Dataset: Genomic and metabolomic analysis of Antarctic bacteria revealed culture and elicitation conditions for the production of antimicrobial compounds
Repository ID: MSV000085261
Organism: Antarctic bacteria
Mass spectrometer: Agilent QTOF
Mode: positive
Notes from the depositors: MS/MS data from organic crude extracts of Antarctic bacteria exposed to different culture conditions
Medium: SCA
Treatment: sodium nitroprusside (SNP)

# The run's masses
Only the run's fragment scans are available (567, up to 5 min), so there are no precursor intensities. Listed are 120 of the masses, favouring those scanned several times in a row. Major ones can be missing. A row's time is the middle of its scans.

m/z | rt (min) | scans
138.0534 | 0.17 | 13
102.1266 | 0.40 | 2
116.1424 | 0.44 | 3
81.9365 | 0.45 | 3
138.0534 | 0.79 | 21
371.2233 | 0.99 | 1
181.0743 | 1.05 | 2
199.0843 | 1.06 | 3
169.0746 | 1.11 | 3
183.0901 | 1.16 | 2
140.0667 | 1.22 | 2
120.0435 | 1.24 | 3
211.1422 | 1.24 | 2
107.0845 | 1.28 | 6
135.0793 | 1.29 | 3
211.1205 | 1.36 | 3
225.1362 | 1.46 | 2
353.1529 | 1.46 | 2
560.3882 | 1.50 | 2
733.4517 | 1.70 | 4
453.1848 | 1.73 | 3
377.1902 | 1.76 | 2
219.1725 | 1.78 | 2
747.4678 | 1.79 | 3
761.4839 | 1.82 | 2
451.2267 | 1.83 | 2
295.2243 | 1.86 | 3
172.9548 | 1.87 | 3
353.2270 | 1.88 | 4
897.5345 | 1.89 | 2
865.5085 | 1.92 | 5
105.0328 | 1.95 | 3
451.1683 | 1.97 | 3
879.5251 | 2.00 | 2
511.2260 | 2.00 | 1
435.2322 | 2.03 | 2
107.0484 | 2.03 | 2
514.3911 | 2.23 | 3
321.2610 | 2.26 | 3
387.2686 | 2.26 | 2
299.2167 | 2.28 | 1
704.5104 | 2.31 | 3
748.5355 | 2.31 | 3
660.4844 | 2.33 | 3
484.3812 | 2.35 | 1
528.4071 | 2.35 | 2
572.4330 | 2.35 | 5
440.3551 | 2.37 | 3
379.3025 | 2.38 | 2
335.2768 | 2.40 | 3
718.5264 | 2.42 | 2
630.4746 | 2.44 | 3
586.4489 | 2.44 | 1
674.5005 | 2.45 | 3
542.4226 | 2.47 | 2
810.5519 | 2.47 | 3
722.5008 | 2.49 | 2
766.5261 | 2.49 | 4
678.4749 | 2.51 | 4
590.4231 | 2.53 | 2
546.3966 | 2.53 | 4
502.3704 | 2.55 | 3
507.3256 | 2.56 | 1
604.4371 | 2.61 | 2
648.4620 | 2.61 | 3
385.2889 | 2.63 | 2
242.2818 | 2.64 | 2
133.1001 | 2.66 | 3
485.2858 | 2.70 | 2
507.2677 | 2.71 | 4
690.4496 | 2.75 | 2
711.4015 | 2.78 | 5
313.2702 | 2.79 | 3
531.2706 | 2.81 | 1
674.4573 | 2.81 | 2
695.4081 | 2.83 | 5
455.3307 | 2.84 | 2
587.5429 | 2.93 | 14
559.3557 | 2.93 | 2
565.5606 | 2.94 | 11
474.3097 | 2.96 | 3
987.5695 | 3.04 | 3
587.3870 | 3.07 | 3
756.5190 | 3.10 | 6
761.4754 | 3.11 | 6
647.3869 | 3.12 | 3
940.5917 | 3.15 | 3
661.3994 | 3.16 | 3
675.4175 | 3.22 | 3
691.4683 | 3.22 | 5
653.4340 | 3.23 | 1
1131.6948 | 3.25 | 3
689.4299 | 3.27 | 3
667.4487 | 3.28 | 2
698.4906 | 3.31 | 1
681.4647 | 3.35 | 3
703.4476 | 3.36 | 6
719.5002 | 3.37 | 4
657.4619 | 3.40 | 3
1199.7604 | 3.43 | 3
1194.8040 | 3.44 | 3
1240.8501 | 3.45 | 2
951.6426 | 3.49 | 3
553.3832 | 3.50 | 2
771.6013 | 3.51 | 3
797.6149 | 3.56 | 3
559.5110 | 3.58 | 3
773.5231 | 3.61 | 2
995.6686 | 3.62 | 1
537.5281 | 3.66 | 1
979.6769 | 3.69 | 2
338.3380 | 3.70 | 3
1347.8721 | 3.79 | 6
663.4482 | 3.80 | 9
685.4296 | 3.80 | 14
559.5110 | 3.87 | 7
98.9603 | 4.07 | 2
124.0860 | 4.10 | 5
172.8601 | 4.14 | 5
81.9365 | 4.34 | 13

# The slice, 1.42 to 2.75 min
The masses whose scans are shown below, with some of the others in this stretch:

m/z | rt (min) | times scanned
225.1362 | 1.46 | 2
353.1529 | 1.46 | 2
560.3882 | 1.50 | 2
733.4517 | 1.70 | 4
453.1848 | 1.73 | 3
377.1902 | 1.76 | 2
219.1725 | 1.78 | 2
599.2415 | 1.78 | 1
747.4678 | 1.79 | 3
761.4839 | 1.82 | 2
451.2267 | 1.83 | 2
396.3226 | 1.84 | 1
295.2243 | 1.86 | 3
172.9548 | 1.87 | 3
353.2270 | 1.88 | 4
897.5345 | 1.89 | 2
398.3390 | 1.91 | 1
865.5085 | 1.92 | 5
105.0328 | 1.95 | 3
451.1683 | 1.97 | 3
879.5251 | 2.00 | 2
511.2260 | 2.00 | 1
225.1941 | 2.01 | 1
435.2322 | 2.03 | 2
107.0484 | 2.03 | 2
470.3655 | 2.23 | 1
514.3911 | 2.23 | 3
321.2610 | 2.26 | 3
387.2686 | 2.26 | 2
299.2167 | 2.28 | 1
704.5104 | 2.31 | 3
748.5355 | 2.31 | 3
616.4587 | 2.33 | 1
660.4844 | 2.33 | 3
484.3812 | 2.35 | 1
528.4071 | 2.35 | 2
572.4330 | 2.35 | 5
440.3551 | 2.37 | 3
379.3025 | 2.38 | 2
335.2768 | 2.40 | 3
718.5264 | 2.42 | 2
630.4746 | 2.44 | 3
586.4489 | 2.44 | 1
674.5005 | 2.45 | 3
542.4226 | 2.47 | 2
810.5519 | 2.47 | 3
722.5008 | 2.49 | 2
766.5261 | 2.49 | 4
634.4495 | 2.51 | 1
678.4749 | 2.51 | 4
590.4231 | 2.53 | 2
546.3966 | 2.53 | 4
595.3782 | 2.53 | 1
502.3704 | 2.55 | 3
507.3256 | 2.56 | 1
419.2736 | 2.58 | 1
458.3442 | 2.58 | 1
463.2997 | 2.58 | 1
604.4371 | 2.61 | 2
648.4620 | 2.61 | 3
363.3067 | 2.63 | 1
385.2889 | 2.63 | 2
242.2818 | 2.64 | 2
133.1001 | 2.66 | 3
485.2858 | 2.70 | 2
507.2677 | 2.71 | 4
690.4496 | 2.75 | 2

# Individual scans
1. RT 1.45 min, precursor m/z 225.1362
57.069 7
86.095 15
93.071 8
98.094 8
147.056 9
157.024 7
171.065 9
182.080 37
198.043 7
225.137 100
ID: Tentative composition C15H17N2+. A better scan would help confirm this.

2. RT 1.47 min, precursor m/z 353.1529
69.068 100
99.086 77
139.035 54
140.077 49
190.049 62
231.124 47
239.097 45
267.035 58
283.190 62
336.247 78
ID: By mass alone: 69.068 C5H9+. Formula: undetermined. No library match.

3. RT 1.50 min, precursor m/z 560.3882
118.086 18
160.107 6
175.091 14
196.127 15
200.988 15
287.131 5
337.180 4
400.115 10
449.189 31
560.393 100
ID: Composition C33H54NO6+; not identified further. A better scan would help confirm this.

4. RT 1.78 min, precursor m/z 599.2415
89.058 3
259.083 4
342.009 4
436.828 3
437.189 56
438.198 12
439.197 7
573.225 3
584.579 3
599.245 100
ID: Mass differences fit C6H10O5 to 437.189. By mass alone: 89.058 C4H9O2+. Formula: undetermined. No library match.

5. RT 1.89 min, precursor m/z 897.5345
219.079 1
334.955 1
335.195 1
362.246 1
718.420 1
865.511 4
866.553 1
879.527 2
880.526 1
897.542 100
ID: Mass differences fit H2O to 879.527, CH4O to 865.511. Formula: undetermined. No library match.

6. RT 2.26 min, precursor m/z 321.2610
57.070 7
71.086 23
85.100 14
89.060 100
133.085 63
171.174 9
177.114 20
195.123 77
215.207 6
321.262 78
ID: C17H37O5+; most likely C17H36O5 as [M+H]+. No structure assigned. (p = 0.96). Class: Organooxygen compounds.
Possible structures for C17H36O5 [M+H]+ (probability): 2-[2-[2-(2-nonoxyethoxy)ethoxy]ethoxy]ethanol, CCCCCCCCCOCCOCCOCCOCCO: 0.49 | 2-[2-[2-[2-(7-methyloctoxy)ethoxy]ethoxy]ethoxy]ethanol, CC(C)CCCCCCOCCOCCOCCOCCO: 0.04 | 2-[2-[2-[2-(2-methyloctoxy)ethoxy]ethoxy]ethoxy]ethanol, CCCCCCC(C)COCCOCCOCCOCCO: 0.04 | 2-[2-[2-[2-(3-methyloctoxy)ethoxy]ethoxy]ethoxy]ethanol, CCCCCC(C)CCOCCOCCOCCOCCO: 0.04 | 2-[2-[2-[2-(6-methyloctoxy)ethoxy]ethoxy]ethoxy]ethanol, CCC(C)CCCCCOCCOCCOCCOCCO: 0.03 | something else: 0.36
Peak formulas, by exact mass: 57.070 = C4H9+ | 71.086 = C5H11+ | 85.100 = C6H13+ | 171.174 = C11H23O+ | 195.123 = C8H19O5+ | 321.262 = C17H37O5+ (precursor)

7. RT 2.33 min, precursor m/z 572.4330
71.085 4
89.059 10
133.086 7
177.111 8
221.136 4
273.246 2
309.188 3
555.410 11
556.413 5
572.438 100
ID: Composition C28H62NO10+; not identified further. (p = 0.97).
Peak formulas, by exact mass: 71.085 = C5H11+ | 89.059 = C4H9O2+ | 133.086 = C6H13O3+ | 177.111 = C8H17O4+ | 221.136 = C10H21O5+ | 309.188 = C14H29O7+ | 555.410 = C28H59O10+ (loss of NH3) | 572.438 = C28H62NO10+ (precursor)

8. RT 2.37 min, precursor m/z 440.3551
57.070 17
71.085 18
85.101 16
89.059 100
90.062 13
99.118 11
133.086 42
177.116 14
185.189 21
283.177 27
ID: C22H50NO7+; most likely C22H46O7 as [M+NH4]+. No structure assigned. (p = 0.95).
Possible structures for C22H46O7 [M+NH4]+ (probability): CCCCCCCCCCOCCOCCOCCOCCOCCOCCO: 0.45 | CC(C)CCCCCCCOCCOCCOCCOCCOCCOCCO: 0.06 | something else: 0.49
Peak formulas, by exact mass: 57.070 = C4H9+ | 71.085 = C5H11+ | 85.101 = C6H13+ | 89.059 = C4H9O2+ | 99.118 = C7H15+ | 133.086 = C6H13O3+ | 185.189 = C12H25O+

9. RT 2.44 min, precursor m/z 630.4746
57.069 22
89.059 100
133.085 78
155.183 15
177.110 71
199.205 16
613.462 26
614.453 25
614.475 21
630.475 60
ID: C31H68NO11+; most likely C31H64O11 as [M+NH4]+. No structure assigned. (p = 0.89). Class: Organooxygen compounds.
Possible structures for C31H64O11 [M+NH4]+ (probability): CCCCCCCCCCCOCCOCCOCCOCCOCCOCCOCCOCCOCCOCCO: 0.48 | something else: 0.52
Peak formulas, by exact mass: 57.069 = C4H9+ | 89.059 = C4H9O2+ | 133.085 = C6H13O3+ | 177.110 = C8H17O4+ | 199.205 = C13H27O+ | 630.475 = C31H68NO11+ (precursor)

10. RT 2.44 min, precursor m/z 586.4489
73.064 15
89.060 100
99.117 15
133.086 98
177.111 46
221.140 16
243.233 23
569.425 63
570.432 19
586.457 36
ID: Tentatively CCCCCCCCCCCOCCOCCOCCOCCOCCOCCOCCOCCOCCO or a related isomer (C29H60O10, [M+NH4]+). (p = 0.66).
Peak formulas, by exact mass: 73.064 = C4H9O+ | 89.060 = C4H9O2+ | 99.117 = C7H15+ | 133.086 = C6H13O3+ | 177.111 = C8H17O4+ | 243.233 = C15H31O2+ | 569.425 = C29H61O10+ (loss of NH3) | 586.457 = C29H64NO10+ (precursor)

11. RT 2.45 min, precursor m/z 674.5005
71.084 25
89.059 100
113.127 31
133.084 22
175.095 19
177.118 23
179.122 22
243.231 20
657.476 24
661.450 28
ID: Tentative composition C33H72NO12+. (p = 0.58).
Possible structures for C33H68O12 [M+NH4]+ (probability): CCCCCCCCCCCOCCOCCOCCOCCOCCOCCOCCOCCOCCOCCOCCO: 0.19 | something else: 0.81
Peak formulas, by exact mass: 71.084 = C5H11+ | 89.059 = C4H9O2+ | 133.084 = C6H13O3+ | 175.095 = C8H15O4+ | 243.231 = C15H31O2+ | 657.476 = C33H69O12+ (loss of NH3)

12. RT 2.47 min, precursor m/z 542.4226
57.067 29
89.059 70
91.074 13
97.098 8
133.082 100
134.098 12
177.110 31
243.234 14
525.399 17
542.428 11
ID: Composition C27H60NO9+; not identified further. A better scan would help confirm this. Some main peaks are unassigned, so the spectrum may be mixed.

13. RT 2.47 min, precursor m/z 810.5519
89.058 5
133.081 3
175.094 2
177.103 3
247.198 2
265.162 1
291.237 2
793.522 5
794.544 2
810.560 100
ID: Tentative composition C41H80NO14+. A better scan would help confirm this.

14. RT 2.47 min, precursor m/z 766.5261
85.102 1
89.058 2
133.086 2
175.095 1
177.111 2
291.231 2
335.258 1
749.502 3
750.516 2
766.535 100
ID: C39H76NO13+; most likely C39H72O13 as [M+NH4]+. No structure assigned. (p = 0.91).
Possible structures for C39H72O13 [M+NH4]+ (probability): CCCCCCCCCc1ccc(OCCOCCOCCOCCOCCOCCOCCOCCOCCOCCOCCOCCO)cc1: 0.36 | something else: 0.64
Peak formulas, by exact mass: 85.102 = C6H13+ | 133.086 = C6H13O3+ | 175.095 = C8H15O4+ | 177.111 = C8H17O4+ | 291.231 = C19H31O2+ | 335.258 = C21H35O3+ | 749.502 = C39H73O13+ (loss of NH3) | 766.535 = C39H76NO13+ (precursor)

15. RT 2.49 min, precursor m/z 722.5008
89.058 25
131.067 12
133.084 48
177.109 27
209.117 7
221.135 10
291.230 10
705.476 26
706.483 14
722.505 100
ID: Composition C37H72NO12+; not identified further. A better scan would help confirm this.

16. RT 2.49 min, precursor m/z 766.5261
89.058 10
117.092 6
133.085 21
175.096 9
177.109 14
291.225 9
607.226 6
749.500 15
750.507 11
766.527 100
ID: Tentative composition C39H76NO13+. (p = 0.58).
Peak formulas, by exact mass: 89.058 = C4H9O2+ | 117.092 = C6H13O2+ | 133.085 = C6H13O3+ | 175.096 = C8H15O4+ | 749.500 = C39H73O13+ (loss of NH3) | 766.527 = C39H76NO13+ (precursor)

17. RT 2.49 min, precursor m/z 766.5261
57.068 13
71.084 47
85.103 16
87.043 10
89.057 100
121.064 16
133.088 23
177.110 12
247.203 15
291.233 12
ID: Composition C39H76NO13+; not identified further. A better scan would help confirm this. (p = 0.93).
Peak formulas, by exact mass: 71.084 = C5H11+ | 87.043 = C4H7O2+ | 121.064 = C8H9O+ | 177.110 = C8H17O4+ | 247.203 = C17H27O+ | 291.233 = C19H31O2+

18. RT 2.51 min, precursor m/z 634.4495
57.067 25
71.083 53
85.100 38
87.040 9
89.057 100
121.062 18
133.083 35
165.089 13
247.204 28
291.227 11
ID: Composition C33H64NO10+; not identified further. A better scan would help confirm this. Some main peaks are unassigned, so the spectrum may be mixed.

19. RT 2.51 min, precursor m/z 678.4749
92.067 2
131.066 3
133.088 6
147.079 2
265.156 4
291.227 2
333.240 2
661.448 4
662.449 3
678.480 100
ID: Tentative composition C35H68NO11+. (p = 0.85).
Peak formulas, by exact mass: 147.079 = C10H11O+ | 265.156 = C19H21O+ | 333.240 = C21H33O3+ | 661.448 = C35H65O11+ (loss of NH3) | 662.449 = C34H64NO11+ (loss of CH4) | 678.480 = C35H68NO11+ (precursor)

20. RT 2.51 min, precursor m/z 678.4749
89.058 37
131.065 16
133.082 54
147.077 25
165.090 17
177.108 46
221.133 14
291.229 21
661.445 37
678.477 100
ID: Tentative composition C35H68NO11+. (p = 0.68).
Peak formulas, by exact mass: 89.058 = C4H9O2+ | 165.090 = C10H13O2+ | 221.133 = C17H17+ | 291.229 = C19H31O2+ | 661.445 = C35H65O11+ (loss of NH3) | 678.477 = C35H68NO11+ (precursor)

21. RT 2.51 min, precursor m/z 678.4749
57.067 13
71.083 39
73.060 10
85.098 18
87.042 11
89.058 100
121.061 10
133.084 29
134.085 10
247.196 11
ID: Tentative composition C35H68NO11+. A better scan would help confirm this. Some main peaks are unassigned, so the spectrum may be mixed.

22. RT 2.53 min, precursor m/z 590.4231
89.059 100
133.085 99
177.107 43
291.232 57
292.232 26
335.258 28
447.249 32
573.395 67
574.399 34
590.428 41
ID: Tentative composition C31H60NO9+. (p = 0.79).
Peak formulas, by exact mass: 291.232 = C19H31O2+ | 573.395 = C31H57O9+ (loss of NH3) | 574.399 = C30H56NO9+ (loss of CH4) | 590.428 = C31H60NO9+ (precursor)

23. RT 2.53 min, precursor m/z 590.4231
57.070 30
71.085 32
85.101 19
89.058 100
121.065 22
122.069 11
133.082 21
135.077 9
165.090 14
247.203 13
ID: Tentatively CCCCCCCCCc1ccc(OCCOCCOCCOCCOCCOCCOCCOCCO)cc1 or a related isomer (C31H56O9, [M+NH4]+). (p = 0.52). Class: Phenol ethers.
Possible structures for C31H56O9 [M+NH4]+ (probability): CCCCCCCCCc1ccc(OCCOCCOCCOCCOCCOCCOCCOCCO)cc1: 0.42 | CCCCCCC(C)(C)c1ccc(OCCOCCOCCOCCOCCOCCOCCOCCO)cc1: 0.07 | CCC(C)CCC(CC)c1ccc(OCCOCCOCCOCCOCCOCCOCCOCCO)cc1: 0.03 | something else: 0.48
Peak formulas, by exact mass: 57.070 = C4H9+ | 71.085 = C5H11+ | 85.101 = C6H13+ | 121.065 = C8H9O+ | 165.090 = C10H13O2+ | 247.203 = C17H27O+

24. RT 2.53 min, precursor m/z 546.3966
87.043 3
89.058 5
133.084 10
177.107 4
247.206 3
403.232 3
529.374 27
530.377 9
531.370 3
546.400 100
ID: C29H56NO8+; most likely C29H52O8 as [M+NH4]+. No structure assigned. (p = 0.84).
Possible structures for C29H52O8 [M+NH4]+ (probability): CCCCCCC(C)(C)c1ccc(OCCOCCOCCOCCOCCOCCOCCO)cc1: 0.21 | CCCCCCCCCc1ccc(OCCOCCOCCOCCOCCOCCOCCO)cc1: 0.12 | something else: 0.67
Peak formulas, by exact mass: 87.043 = C4H7O2+ | 247.206 = C17H27O+ | 403.232 = C20H35O8+ | 529.374 = C29H53O8+ (loss of NH3) | 546.400 = C29H56NO8+ (precursor)

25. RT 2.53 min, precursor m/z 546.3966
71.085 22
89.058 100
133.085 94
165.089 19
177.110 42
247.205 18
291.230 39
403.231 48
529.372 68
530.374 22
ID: Tentatively CCCCCCCCCc1ccc(OCCOCCOCCOCCOCCOCCOCCO)cc1 or a related isomer (C29H52O8, [M+NH4]+). (p = 0.52).
Possible structures for C29H52O8 [M+NH4]+ (probability): CCCCCCCCCc1ccc(OCCOCCOCCOCCOCCOCCOCCO)cc1: 0.22 | CCCCCCC(C)(C)c1ccc(OCCOCCOCCOCCOCCOCCOCCO)cc1: 0.06 | something else: 0.72
Peak formulas, by exact mass: 71.085 = C5H11+ | 165.089 = C10H13O2+ | 247.205 = C17H27O+ | 291.230 = C19H31O2+ | 403.231 = C20H35O8+ | 529.372 = C29H53O8+ (loss of NH3)

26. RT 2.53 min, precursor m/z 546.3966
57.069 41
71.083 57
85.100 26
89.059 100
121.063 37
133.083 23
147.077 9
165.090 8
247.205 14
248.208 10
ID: Tentatively CCCCCCCCCc1ccc(OCCOCCOCCOCCOCCOCCOCCO)cc1 or a related isomer (C29H52O8, [M+NH4]+). A better scan would help confirm this. (p = 0.51).
Possible structures for C29H52O8 [M+NH4]+ (probability): CCCCCCCCCc1ccc(OCCOCCOCCOCCOCCOCCOCCO)cc1: 0.20 | CCCCCCC(C)(C)c1ccc(OCCOCCOCCOCCOCCOCCOCCO)cc1: 0.06 | something else: 0.74
Peak formulas, by exact mass: 57.069 = C4H9+ | 85.100 = C6H13+ | 121.063 = C8H9O+ | 165.090 = C10H13O2+ | 247.205 = C17H27O+

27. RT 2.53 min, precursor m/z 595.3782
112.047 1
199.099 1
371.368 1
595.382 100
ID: Elutes with scan 23, and the two masses fit one molecule, C31H56O9, as [M+NH4]+ there and [M+Na]+ here. That would make the ion C31H56NaO9+.

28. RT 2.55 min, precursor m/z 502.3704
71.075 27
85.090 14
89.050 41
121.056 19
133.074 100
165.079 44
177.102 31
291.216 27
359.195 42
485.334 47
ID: Tentative composition C27H52NO7+. A better scan would help confirm this.

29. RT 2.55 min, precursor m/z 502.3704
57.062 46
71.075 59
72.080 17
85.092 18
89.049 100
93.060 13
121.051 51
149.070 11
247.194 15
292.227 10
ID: Tentative composition C27H52NO7+. A better scan would help confirm this. Some main peaks are unassigned, so the spectrum may be mixed.

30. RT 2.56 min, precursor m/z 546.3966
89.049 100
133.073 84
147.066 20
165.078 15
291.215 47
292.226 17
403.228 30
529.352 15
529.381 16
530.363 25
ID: Tentative composition C29H56NO8+. A better scan would help confirm this. (p = 0.90).
Peak formulas, by exact mass: 291.215 = C15H31O5+ | 292.226 = C18H30NO2+ | 403.228 = C20H35O8+ | 530.363 = C28H52NO8+ (loss of CH4)

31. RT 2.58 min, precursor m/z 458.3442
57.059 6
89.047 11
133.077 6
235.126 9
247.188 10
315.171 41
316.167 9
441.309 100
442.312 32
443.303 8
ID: Tentative composition C25H48NO6+. This ion alone may not settle the call.

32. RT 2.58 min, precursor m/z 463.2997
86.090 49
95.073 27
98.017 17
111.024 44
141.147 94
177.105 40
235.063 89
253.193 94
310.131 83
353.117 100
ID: Tentative composition C25H44NaO6+. A better scan would help confirm this.

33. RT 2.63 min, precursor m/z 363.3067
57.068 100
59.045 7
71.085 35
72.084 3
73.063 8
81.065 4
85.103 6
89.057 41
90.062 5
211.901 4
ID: Tentative composition C20H43O5+. A better scan would help confirm this. Some main peaks are unassigned, so the spectrum may be mixed.

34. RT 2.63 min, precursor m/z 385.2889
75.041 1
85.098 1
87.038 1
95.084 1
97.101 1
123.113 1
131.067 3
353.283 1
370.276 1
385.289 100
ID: Composition C20H42NaO5+; not identified further. This ion alone may not settle the call.

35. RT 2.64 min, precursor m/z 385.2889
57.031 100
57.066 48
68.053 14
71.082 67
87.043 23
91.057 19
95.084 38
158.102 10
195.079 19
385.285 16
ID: Tentative composition C20H42NaO5+. This ion alone may not settle the call.

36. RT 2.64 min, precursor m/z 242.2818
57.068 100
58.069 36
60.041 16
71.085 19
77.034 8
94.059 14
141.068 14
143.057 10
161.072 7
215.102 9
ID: Composition C16H36N+; not identified further. A better scan would help confirm this. (p = 0.95).
Peak formulas, by exact mass: 57.068 = C4H9+ | 71.085 = C5H11+

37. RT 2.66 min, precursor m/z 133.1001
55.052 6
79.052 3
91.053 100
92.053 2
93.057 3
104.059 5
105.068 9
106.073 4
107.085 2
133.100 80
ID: Composition C10H13+; not identified further. (p = 0.92).
Peak formulas, by exact mass: 91.053 = C7H7+ (loss of C3H6) | 105.068 = C8H9+ (loss of C2H4) | 133.100 = C10H13+ (precursor)

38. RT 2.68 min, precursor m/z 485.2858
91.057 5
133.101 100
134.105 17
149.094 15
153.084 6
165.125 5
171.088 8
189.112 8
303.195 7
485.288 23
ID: [M+H]+ of C29H40O6; best candidate, uncertain: CCCc1ccc(C2OC(C(O)CO)C3OC(c4ccc(CCC)cc4)OC(CCC)C3O2)cc1. A better scan would help confirm this. (p = 0.52).
Possible structures for C29H40O6 [M+H]+ (probability): CCCc1ccc(C2OC(C(O)CO)C3OC(c4ccc(CCC)cc4)OC(CCC)C3O2)cc1: 0.52 | something else: 0.48
Peak formulas, by exact mass: 133.101 = C10H13+ | 165.125 = C11H17O+ | 189.112 = C9H17O4+ | 303.195 = C19H27O3+ | 485.288 = C29H41O6+ (precursor)

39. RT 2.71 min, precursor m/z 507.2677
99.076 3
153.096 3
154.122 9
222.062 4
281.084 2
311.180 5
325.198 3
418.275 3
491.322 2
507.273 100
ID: Comes out with scan 38, and the two masses fit one molecule, C29H40O6, as [M+H]+ there and [M+Na]+ here. So this ion is probably C29H40NaO6+.

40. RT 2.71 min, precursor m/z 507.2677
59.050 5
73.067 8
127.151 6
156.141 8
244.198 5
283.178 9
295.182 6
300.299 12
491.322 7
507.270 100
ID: Comes out with scan 38, and the two masses fit one molecule, C29H40O6, as [M+H]+ there and [M+Na]+ here. So this ion is probably C29H40NaO6+.

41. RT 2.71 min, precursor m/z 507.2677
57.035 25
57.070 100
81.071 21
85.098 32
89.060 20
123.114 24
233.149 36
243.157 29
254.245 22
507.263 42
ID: Appears at about the same time as scan 38, and together they fit one molecule, C29H40O6, as [M+H]+ there and [M+Na]+ here. [M+Na]+ of C29H40O6, probably CCCc1ccc(C2OC(C(O)CO)C3OC(c4ccc(CCC)cc4)OC(CCC)C3O2)cc1. This ion alone may not settle the call. (p = 0.76).
Peak formulas, by exact mass: 57.035 = C3H5O+ | 57.070 = C4H9+ | 81.071 = C6H9+ | 233.149 = C13H22NaO2+

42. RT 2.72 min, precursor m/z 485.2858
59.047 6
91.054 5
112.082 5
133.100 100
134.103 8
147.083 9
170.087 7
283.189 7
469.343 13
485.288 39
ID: Comes out with scan 41, and the two masses fit one molecule, C29H40O6, as [M+Na]+ there and [M+H]+ here. [M+H]+ of C29H40O6, probably CCCc1ccc(C2OC(C(O)CO)C3OC(c4ccc(CCC)cc4)OC(CCC)C3O2)cc1. (p = 0.83).
Possible structures for C29H40O6 [M+H]+ (probability): CCCc1ccc(C2OC(C(O)CO)C3OC(c4ccc(CCC)cc4)OC(CCC)C3O2)cc1: 0.83 | something else: 0.17
Peak formulas, by exact mass: 91.054 = C7H7+ benzyl/tropylium | 133.100 = C10H13+ | 283.189 = C16H27O4+ | 485.288 = C29H41O6+ (precursor)

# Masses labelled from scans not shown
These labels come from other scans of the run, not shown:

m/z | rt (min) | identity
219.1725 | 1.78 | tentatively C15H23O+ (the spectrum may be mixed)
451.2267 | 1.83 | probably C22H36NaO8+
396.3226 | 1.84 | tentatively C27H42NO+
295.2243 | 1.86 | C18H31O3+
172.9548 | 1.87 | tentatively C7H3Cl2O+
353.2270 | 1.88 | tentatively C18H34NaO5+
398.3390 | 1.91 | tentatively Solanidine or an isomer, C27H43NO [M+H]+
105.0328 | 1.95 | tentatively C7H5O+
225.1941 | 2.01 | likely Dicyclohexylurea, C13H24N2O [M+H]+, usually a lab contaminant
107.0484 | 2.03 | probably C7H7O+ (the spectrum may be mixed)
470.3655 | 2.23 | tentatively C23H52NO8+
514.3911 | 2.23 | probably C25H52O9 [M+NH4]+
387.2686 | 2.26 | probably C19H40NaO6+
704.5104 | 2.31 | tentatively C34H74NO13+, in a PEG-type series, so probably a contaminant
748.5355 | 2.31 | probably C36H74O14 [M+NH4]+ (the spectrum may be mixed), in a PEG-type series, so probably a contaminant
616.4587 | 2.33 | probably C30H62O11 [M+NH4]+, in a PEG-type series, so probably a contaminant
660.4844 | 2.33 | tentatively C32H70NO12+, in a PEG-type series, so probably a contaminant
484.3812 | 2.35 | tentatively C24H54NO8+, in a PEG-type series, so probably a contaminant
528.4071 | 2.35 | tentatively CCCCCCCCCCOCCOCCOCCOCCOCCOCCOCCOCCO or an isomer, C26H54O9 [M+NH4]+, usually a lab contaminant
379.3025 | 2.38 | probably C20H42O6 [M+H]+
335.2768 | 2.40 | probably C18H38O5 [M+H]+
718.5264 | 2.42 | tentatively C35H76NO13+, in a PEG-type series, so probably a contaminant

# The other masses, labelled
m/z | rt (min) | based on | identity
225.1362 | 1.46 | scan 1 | tentatively C15H17N2+
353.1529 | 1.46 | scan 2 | unassigned
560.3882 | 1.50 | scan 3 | probably C33H54NO6+
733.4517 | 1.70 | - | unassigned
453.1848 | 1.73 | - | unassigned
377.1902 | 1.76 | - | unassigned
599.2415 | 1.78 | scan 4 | unassigned
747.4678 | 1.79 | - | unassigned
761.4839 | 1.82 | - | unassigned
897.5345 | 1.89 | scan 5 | unassigned
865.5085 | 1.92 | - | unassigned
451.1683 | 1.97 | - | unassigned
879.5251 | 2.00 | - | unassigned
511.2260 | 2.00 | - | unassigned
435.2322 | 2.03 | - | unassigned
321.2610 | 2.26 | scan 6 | probably C17H36O5 [M+H]+
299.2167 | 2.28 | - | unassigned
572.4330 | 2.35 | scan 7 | C28H62NO10+, in a PEG-type series, so probably a contaminant
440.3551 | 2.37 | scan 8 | probably C22H46O7 [M+NH4]+, in a PEG-type series, so probably a contaminant
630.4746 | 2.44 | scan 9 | probably C31H64O11 [M+NH4]+, in a PEG-type series, so probably a contaminant
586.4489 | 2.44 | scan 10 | tentatively CCCCCCCCCCCOCCOCCOCCOCCOCCOCCOCCOCCOCCO or an isomer, C29H60O10 [M+NH4]+, usually a lab contaminant
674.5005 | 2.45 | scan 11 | tentatively C33H72NO12+, in a PEG-type series, so probably a contaminant
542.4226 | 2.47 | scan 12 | probably C27H60NO9+ (the spectrum may be mixed), in a PEG-type series, so probably a contaminant
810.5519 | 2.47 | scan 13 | tentatively C41H80NO14+, in a PEG-type series, so probably a contaminant
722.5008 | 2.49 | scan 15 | probably C37H72NO12+, in a PEG-type series, so probably a contaminant
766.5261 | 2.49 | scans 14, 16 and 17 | probably C39H72O13 [M+NH4]+, in a PEG-type series, so probably a contaminant
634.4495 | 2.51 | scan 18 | probably C33H64NO10+ (the spectrum may be mixed), in a PEG-type series, so probably a contaminant
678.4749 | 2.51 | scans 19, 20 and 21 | tentatively C35H68NO11+, in a PEG-type series, so probably a contaminant
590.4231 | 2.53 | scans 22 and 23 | tentatively CCCCCCCCCc1ccc(OCCOCCOCCOCCOCCOCCOCCOCCO)cc1 or an isomer, C31H56O9 [M+NH4]+, usually a lab contaminant
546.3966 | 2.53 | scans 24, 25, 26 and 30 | tentatively CCCCCCCCCc1ccc(OCCOCCOCCOCCOCCOCCOCCO)cc1 or an isomer, C29H52O8 [M+NH4]+, usually a lab contaminant
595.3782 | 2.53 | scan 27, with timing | probably [M+Na]+ of the molecule that gives 590.4231 (tentatively CCCCCCCCCc1ccc(OCCOCCOCCOCCOCCOCCOCCOCCO)cc1 or an isomer), usually a lab contaminant
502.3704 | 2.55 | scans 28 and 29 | tentatively C27H52NO7+, in a PEG-type series, so probably a contaminant
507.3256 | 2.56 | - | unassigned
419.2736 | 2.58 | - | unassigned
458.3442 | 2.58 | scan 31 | tentatively C25H48NO6+, in a PEG-type series, so probably a contaminant
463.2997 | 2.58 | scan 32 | tentatively C25H44NaO6+
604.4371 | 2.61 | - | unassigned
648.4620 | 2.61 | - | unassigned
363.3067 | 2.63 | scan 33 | tentatively C20H43O5+ (the spectrum may be mixed)
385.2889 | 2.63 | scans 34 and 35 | probably C20H42NaO5+
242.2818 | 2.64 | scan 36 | probably C16H36N+
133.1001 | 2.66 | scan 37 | C10H13+
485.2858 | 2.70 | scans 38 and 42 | likely CCCc1ccc(C2OC(C(O)CO)C3OC(c4ccc(CCC)cc4)OC(CCC)C3O2)cc1, C29H40O6 [M+H]+
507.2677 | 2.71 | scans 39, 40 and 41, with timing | probably [M+Na]+ of the molecule that gives 485.2858 (C29H40O6)
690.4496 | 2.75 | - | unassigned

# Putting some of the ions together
- At 2.53 min, 2 masses probably come from one molecule, tentatively CCCCCCCCCc1ccc(OCCOCCOCCOCCOCCOCCOCCOCCO)cc1 or an isomer (C31H56O9), usually a lab contaminant: 590.4231 [M+NH4]+ and 595.3782 [M+Na]+.
- At 2.70 min, 2 masses probably come from one molecule, likely CCCc1ccc(C2OC(C(O)CO)C3OC(c4ccc(CCC)cc4)OC(CCC)C3O2)cc1 (C29H40O6): 485.2858 [M+H]+ and 507.2677 [M+Na]+.